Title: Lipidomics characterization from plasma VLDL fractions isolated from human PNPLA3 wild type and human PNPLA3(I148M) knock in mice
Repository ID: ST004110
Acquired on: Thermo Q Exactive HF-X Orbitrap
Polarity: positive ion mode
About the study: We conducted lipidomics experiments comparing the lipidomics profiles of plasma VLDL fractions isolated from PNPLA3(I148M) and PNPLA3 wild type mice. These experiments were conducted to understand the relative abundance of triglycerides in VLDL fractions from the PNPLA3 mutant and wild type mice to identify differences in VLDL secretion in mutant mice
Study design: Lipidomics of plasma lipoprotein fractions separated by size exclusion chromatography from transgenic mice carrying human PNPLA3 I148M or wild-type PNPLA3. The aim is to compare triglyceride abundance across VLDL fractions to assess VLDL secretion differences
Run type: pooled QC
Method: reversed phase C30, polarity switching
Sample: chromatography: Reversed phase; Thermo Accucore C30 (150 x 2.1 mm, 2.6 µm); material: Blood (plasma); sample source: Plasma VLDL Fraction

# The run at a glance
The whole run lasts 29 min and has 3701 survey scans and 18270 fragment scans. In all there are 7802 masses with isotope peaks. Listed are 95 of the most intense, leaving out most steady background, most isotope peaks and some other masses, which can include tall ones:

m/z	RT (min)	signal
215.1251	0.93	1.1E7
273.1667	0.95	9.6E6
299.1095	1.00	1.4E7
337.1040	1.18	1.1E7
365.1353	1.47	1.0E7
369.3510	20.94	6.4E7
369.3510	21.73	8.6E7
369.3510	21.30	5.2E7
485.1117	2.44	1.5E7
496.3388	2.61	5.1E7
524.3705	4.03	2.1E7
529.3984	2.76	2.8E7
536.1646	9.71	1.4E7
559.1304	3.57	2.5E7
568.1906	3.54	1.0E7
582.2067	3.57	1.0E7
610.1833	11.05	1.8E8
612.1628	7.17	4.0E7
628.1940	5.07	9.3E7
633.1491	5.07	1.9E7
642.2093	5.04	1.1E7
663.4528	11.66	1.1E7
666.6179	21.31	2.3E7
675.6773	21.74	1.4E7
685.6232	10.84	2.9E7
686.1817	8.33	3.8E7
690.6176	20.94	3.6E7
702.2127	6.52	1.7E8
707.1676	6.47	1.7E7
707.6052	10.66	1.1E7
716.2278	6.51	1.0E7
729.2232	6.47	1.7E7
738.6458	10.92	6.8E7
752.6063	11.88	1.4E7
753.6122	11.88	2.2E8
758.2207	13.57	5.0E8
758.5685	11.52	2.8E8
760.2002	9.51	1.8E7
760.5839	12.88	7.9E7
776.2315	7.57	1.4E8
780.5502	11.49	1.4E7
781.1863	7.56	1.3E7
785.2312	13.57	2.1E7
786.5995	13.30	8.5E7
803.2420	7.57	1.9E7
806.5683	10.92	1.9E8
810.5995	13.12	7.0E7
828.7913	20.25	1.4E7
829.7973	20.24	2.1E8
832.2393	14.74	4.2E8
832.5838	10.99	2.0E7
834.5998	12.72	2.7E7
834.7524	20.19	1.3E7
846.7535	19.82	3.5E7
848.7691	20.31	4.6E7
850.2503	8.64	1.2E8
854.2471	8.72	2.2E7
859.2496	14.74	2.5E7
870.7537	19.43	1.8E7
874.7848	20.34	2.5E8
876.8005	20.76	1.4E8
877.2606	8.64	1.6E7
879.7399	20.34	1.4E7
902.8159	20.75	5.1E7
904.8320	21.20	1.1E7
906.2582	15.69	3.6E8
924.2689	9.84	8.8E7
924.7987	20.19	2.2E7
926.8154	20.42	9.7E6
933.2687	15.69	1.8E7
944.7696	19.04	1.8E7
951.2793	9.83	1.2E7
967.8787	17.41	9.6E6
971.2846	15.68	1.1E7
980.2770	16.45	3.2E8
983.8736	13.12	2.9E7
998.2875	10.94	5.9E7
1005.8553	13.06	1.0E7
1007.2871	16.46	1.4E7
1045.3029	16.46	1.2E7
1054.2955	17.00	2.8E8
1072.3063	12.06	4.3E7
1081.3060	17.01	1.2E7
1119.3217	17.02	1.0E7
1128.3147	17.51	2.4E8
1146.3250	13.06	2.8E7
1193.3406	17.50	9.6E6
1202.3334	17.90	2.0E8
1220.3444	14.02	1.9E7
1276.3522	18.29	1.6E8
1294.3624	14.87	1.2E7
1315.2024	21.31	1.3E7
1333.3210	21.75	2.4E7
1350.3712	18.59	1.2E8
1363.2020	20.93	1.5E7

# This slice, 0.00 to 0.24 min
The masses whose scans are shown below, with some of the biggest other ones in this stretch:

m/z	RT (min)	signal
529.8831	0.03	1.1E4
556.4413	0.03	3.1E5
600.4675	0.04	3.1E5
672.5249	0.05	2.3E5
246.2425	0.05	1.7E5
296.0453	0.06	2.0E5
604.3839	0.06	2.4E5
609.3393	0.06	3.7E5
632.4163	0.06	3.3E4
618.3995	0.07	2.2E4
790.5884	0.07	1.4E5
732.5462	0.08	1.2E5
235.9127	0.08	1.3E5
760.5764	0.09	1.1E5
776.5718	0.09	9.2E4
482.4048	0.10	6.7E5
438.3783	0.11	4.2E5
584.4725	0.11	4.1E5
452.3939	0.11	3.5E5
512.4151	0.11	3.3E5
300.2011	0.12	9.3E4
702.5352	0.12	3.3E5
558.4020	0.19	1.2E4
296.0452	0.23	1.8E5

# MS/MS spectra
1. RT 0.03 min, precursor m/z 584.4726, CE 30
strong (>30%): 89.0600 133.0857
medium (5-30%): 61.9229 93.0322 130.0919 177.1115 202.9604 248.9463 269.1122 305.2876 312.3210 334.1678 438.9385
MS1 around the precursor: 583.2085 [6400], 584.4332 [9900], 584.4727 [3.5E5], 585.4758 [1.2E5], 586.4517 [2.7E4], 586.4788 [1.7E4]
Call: Ion formula probably C30H66NO9+. This scan alone may not settle the call. Confidence 0.73.
Assigned peaks: 89.0600: C4H9O2+; 133.0857: C6H13O3+; 177.1115: C8H17O4+
Structure candidates for C30H62O9 [M+NH4]+, most likely first: CCCCCCCCCCCCCCOCCOCCOCCOCCOCCOCCOCCOCCO 0.24; CCCCCCCCOCCOCCOCCOCCOCCOCCOCCOCCOCCCCCC 0.05; CCCCCCCOCCOCCOCCOCCOCCOCCOCCOCCOCCCCCCC 0.04; not listed 0.67

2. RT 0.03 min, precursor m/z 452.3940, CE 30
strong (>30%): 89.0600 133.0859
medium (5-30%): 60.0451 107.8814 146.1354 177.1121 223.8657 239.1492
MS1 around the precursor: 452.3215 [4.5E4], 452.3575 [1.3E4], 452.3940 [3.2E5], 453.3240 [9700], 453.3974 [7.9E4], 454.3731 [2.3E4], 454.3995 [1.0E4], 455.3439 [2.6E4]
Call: [M+NH4]+ of C24H50O6; a weak lead is CCCCCCCCCCCCCCOCCOCCOCCOCCOCCO or something close to it. Confidence 0.52. Class: Organooxygen compounds.
Assigned peaks: 239.1492: C10H23O6+
Structure candidates for C24H50O6 [M+NH4]+, most likely first: CCCCCCCCCCCCCCOCCOCCOCCOCCOCCO 0.42; not listed 0.58

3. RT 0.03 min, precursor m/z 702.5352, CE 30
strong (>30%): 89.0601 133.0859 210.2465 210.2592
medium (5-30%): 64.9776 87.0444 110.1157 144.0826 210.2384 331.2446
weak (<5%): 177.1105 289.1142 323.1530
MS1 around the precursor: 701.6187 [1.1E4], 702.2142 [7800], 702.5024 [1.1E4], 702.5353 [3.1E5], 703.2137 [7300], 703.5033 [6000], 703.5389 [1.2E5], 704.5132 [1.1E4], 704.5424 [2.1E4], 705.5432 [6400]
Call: C35H76NO12+; most likely C35H72O12 as [M+NH4]+. No structure assigned. Confidence 0.74.
Assigned peaks: 87.0444: C4H7O2+; 89.0601: C4H9O2+; 133.0859: C6H13O3+
Structure candidates for C35H72O12 [M+NH4]+, most likely first: CCCCCCCCCCCCCOCCOCCOCCOCCOCCOCCOCCOCCOCCOCCOCCO 0.17; not listed 0.83

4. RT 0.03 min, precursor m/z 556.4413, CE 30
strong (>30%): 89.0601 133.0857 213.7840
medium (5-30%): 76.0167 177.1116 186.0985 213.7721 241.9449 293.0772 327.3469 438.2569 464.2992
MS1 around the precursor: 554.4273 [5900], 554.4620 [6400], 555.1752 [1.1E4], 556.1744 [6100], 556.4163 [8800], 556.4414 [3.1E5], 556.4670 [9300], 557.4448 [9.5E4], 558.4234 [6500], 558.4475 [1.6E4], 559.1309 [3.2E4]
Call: C28H62NO9+; most likely C28H58O9 as [M+NH4]+. No structure assigned. This spectrum alone may not be enough to confirm it. Confidence 0.70.
Assigned peaks: 89.0601: C4H9O2+; 133.0857: C6H13O3+; 177.1116: C8H17O4+
Structure candidates for C28H58O9 [M+NH4]+, most likely first: Octaethylene glycol monododecyl ether, CCCCCCCCCCCCOCCOCCOCCOCCOCCOCCOCCOCCO 0.52; not listed 0.48

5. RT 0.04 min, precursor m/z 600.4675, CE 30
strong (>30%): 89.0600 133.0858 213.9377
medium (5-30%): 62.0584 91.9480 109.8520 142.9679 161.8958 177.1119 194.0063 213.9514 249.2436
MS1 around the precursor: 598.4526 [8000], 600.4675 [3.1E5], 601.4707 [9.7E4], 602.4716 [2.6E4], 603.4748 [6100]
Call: [M+NH4]+ of C30H62O10; probably Polidocanol, CCCCCCCCCCCCOCCOCCOCCOCCOCCOCCOCCOCCOCCO or a near isomer. Confidence 0.82. Class: Organooxygen compounds. This scan alone may not settle the call.
Assigned peaks: 89.0600: C4H9O2+; 133.0858: C6H13O3+; 177.1119: C8H17O4+

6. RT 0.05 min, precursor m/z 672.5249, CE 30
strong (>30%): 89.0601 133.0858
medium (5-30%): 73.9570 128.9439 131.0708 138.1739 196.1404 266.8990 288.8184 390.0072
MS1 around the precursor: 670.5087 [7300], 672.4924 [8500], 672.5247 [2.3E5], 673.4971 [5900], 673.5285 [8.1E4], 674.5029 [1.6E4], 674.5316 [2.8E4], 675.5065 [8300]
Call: Ion formula probably C34H74NO11+. Confidence 0.69.
Assigned peaks: 89.0601: C4H9O2+; 131.0708: C6H11O3+; 133.0858: C6H13O3+
Structure candidates for C34H70O11 [M+NH4]+, most likely first: CCCCCCCCCCCCCCOCCOCCOCCOCCOCCOCCOCCOCCOCCOCCO 0.23; CCCCCCCCOCCOCCOCCOCCOCCOCCOCCOCCOCCOCCOCCCCCC 0.05; CCCCCCCOCCOCCOCCOCCOCCOCCOCCOCCOCCOCCOCCCCCCC 0.04; not listed 0.68

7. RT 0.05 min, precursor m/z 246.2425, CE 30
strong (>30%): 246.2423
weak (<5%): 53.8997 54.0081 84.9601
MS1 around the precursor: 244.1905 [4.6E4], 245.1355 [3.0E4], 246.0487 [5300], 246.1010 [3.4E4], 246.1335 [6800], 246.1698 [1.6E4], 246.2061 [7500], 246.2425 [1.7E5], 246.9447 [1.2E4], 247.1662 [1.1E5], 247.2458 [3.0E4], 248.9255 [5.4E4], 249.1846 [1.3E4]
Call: Ion formula probably C14H32NO2+. This scan alone may not settle the call.

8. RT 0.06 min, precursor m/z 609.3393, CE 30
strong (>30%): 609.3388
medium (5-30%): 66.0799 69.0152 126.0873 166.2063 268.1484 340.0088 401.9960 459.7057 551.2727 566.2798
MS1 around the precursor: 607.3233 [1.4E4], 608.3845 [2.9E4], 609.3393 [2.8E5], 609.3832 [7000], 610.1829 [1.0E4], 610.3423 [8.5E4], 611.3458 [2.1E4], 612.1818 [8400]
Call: The ion is C34H50NaO8+. Another ion of the same compound would help confirm this.

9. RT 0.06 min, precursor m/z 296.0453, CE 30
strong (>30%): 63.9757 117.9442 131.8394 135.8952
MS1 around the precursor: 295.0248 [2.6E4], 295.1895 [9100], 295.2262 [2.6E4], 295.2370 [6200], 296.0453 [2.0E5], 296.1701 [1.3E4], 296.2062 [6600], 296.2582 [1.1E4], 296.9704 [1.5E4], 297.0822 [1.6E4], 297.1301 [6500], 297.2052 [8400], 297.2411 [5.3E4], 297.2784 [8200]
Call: Reads as inorganic or metal-containing ion. Confidence 0.65.

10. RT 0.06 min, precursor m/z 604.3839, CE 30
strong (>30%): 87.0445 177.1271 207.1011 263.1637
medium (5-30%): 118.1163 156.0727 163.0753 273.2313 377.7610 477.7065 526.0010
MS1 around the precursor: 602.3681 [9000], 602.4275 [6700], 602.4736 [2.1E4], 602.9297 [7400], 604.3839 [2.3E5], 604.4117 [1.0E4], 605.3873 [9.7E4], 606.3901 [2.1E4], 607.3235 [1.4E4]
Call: [M+NH4]+ of C34H50O8, probably Cc1cc(CCC(=O)OCCOCCOCCOC(=O)CCc2cc(C)c(O)c(C(C)(C)C)c2)cc(C(C)(C)C)c1O. Confidence 0.82. Class: Benzene and substituted derivatives.
Assigned peaks: 87.0445: C4H7O2+; 163.0753: C10H11O2+; 177.1271: C12H17O+ (*Cc1cc(C)c(O)c(C(C)(C)C)c1); 207.1011: C12H15O3+; 263.1637: C16H23O3+ (*CCOC(=O)CCc1cc(C)c(O)c(C(C)(C)C)c1)
Structure candidates for C34H50O8 [M+NH4]+, most likely first: Cc1cc(CCC(=O)OCCOCCOCCOC(=O)CCc2cc(C)c(O)c(C(C)(C)C)c2)cc(C(C)(C)C)c1O 0.82; not listed 0.18

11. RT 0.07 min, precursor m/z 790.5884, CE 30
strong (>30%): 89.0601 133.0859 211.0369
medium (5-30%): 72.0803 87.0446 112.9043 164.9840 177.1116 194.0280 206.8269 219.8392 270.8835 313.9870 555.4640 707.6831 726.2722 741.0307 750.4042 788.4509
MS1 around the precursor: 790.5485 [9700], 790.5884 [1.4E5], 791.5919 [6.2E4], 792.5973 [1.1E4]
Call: Ion formula probably C39H84NO14+. This spectrum alone may not be enough to confirm it.

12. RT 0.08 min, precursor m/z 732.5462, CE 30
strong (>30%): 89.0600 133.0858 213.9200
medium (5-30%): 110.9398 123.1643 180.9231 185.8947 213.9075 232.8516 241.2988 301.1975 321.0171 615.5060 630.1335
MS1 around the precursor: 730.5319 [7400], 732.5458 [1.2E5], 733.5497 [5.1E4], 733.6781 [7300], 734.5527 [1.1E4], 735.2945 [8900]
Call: C36H78NO13+; most likely C36H74O13 as [M+NH4]+. No structure assigned. Confidence 0.74.
Assigned peaks: 89.0600: C4H9O2+; 133.0858: C6H13O3+
Structure candidates for C36H74O13 [M+NH4]+, most likely first: CCCCCCCCCCCCOCCOCCOCCOCCOCCOCCOCCOCCOCCOCCOCCOCCO 0.38; CCCCCCCOCCOCCOCCOCCOCCOCCOCCOCCOCCOCCOCCOCCOCCCCC 0.03; not listed 0.59

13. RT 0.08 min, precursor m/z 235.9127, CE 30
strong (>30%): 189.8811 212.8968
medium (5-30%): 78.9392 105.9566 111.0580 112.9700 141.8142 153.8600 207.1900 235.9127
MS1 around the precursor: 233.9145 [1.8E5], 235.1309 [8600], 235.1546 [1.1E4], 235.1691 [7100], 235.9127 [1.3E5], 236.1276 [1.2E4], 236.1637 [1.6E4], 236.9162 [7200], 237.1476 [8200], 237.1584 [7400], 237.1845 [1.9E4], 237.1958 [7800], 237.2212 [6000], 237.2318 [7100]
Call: Reads as inorganic or metal-containing ion. Confidence 0.80.

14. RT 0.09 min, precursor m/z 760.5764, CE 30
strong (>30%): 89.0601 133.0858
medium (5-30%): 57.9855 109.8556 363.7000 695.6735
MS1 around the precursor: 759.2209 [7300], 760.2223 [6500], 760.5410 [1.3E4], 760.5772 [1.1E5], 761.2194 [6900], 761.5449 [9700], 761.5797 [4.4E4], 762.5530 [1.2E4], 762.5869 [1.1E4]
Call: Ion formula probably C38H82NO13+. Confidence 0.69.
Assigned peaks: 89.0601: C4H9O2+; 133.0858: C6H13O3+
Structure candidates for C38H78O13 [M+NH4]+, most likely first: CCCCCCCCCCCCCCOCCOCCOCCOCCOCCOCCOCCOCCOCCOCCOCCOCCO 0.16; CCCCCCCOCCOCCOCCOCCOCCOCCOCCOCCOCCOCCOCCOCCOCCCCCCC 0.05; CCCCCCCCOCCOCCOCCOCCOCCOCCOCCOCCOCCOCCOCCOCCOCCCCCC 0.05; not listed 0.74

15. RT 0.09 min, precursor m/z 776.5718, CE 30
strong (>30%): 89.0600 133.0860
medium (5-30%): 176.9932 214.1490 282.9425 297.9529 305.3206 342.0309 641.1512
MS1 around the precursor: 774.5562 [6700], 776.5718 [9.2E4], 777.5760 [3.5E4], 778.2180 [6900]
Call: By mass alone: 133.0860 C6H13O3+, 89.0600 C4H9O2+. Possible markers: 133.0860 (polyethylene glycol unit), 89.0600 (polyethylene glycol unit). No confident formula. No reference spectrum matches.

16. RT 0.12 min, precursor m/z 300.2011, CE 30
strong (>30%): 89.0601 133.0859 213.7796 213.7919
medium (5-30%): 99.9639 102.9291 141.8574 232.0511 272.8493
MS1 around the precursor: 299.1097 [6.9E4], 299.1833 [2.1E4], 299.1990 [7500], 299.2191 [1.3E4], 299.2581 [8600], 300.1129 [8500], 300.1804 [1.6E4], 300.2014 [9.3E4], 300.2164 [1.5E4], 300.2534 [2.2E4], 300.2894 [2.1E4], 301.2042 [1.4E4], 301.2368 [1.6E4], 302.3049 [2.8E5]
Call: Ion formula probably C12H30NO7+. This scan alone may not settle the call. Some main peaks are unassigned, so the spectrum may be mixed.

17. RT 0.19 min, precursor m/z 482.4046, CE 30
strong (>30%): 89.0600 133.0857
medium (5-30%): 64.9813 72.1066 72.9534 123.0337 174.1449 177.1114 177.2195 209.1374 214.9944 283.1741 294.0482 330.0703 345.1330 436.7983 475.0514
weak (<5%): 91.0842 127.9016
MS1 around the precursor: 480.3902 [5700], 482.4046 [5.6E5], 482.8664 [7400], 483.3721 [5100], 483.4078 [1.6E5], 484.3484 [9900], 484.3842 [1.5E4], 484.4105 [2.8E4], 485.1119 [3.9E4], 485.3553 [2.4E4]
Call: C25H56NO7+; most likely C25H52O7 as [M+NH4]+. No structure assigned. Confidence 0.87. Class: Organooxygen compounds. This scan alone may not settle the call.
Structure candidates for C25H52O7 [M+NH4]+, most likely first: CCCCCCCCCCCCCOCCOCCOCCOCCOCCOCCO 0.25; CCCCCCCCCCCC(C)OCCOCCOCCOCCOCCOCCO (in silico) 0.05; not listed 0.70

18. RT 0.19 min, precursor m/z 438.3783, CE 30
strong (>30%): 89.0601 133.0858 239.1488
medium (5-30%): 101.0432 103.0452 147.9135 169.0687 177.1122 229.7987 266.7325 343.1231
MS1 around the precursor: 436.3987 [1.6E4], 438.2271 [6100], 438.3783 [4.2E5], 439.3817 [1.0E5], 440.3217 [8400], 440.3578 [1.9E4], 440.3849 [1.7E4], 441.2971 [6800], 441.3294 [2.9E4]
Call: C23H52NO6+; most likely C23H48O6 as [M+NH4]+. No structure assigned. Confidence 0.87. Class: Organooxygen compounds.
Assigned peaks: 239.1488: C10H23O6+
Structure candidates for C23H48O6 [M+NH4]+, most likely first: 2-[2-[2-[2-(2-tridecoxyethoxy)ethoxy]ethoxy]ethoxy]ethanol, CCCCCCCCCCCCCOCCOCCOCCOCCOCCO 0.13; CCCCCCCCCCCC(C)OCCOCCOCCOCCOCCO (in silico) 0.08; CCCCCCCC(CCCCC)OCCOCCOCCOCCOCCO 0.03; not listed 0.76

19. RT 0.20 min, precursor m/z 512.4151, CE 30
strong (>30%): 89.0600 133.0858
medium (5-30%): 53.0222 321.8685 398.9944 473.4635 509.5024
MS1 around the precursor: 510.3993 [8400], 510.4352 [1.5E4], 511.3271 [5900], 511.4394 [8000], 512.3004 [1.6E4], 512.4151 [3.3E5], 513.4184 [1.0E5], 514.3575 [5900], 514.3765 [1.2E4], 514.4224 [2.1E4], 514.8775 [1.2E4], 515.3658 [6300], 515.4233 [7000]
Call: C26H58NO8+; most likely C26H54O8 as [M+NH4]+. No structure assigned. Confidence 0.72.
Assigned peaks: 89.0600: C4H9O2+; 133.0858: C6H13O3+
Structure candidates for C26H54O8 [M+NH4]+, most likely first: Dodecylheptaglycol, CCCCCCCCCCCCOCCOCCOCCOCCOCCOCCOCCO 0.23; CCCCCCOCCOCCOCCOCCOCCOCCOCCOCCCCCC 0.14; CCCCCCCOCCOCCOCCOCCOCCOCCOCCOCCCCC 0.07; not listed 0.56

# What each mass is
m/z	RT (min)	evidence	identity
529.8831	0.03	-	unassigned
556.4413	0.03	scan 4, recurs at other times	probably C28H58O9 [M+NH4]+ (perhaps background, or a peak's tail)
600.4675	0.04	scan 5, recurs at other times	likely Polidocanol or an isomer, C30H62O10 [M+NH4]+, usually a lab contaminant (perhaps background, or a peak's tail)
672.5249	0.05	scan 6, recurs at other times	tentatively C34H74NO11+ (perhaps background, or a peak's tail)
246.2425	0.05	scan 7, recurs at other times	tentatively C14H32NO2+ (perhaps background, or a peak's tail)
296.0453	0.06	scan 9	probably an inorganic or metal-containing ion
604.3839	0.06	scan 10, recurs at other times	likely Cc1cc(CCC(=O)OCCOCCOCCOC(=O)CCc2cc(C)c(O)c(C(C)(C)C)c2)cc(C(C)(C)C)c1O, C34H50O8 [M+NH4]+, usually a lab contaminant (perhaps background, or a peak's tail)
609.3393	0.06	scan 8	probably C34H50NaO8+
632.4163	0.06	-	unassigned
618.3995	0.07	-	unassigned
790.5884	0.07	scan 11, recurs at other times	tentatively C39H84NO14+ (perhaps background, or a peak's tail)
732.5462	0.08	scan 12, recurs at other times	probably C36H74O13 [M+NH4]+ (perhaps background, or a peak's tail)
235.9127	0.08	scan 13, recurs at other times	probably an inorganic or metal-containing ion (perhaps background, or a peak's tail)
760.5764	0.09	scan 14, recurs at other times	tentatively C38H82NO13+ (perhaps background, or a peak's tail)
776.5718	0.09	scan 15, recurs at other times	unassigned (perhaps background, or a peak's tail)
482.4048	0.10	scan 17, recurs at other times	probably C25H52O7 [M+NH4]+ (perhaps background, or a peak's tail)
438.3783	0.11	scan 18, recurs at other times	probably C23H48O6 [M+NH4]+ (perhaps background, or a peak's tail)
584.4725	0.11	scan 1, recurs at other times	tentatively C30H66NO9+ (perhaps background, or a peak's tail)
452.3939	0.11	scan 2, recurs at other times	tentatively CCCCCCCCCCCCCCOCCOCCOCCOCCOCCO or an isomer, C24H50O6 [M+NH4]+, usually a lab contaminant (perhaps background, or a peak's tail)
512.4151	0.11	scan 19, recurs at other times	probably C26H54O8 [M+NH4]+ (perhaps background, or a peak's tail)
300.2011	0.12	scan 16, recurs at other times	tentatively C12H30NO7+ (the spectrum may be mixed) (perhaps background, or a peak's tail)
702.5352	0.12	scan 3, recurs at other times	probably C35H72O12 [M+NH4]+ (perhaps background, or a peak's tail)
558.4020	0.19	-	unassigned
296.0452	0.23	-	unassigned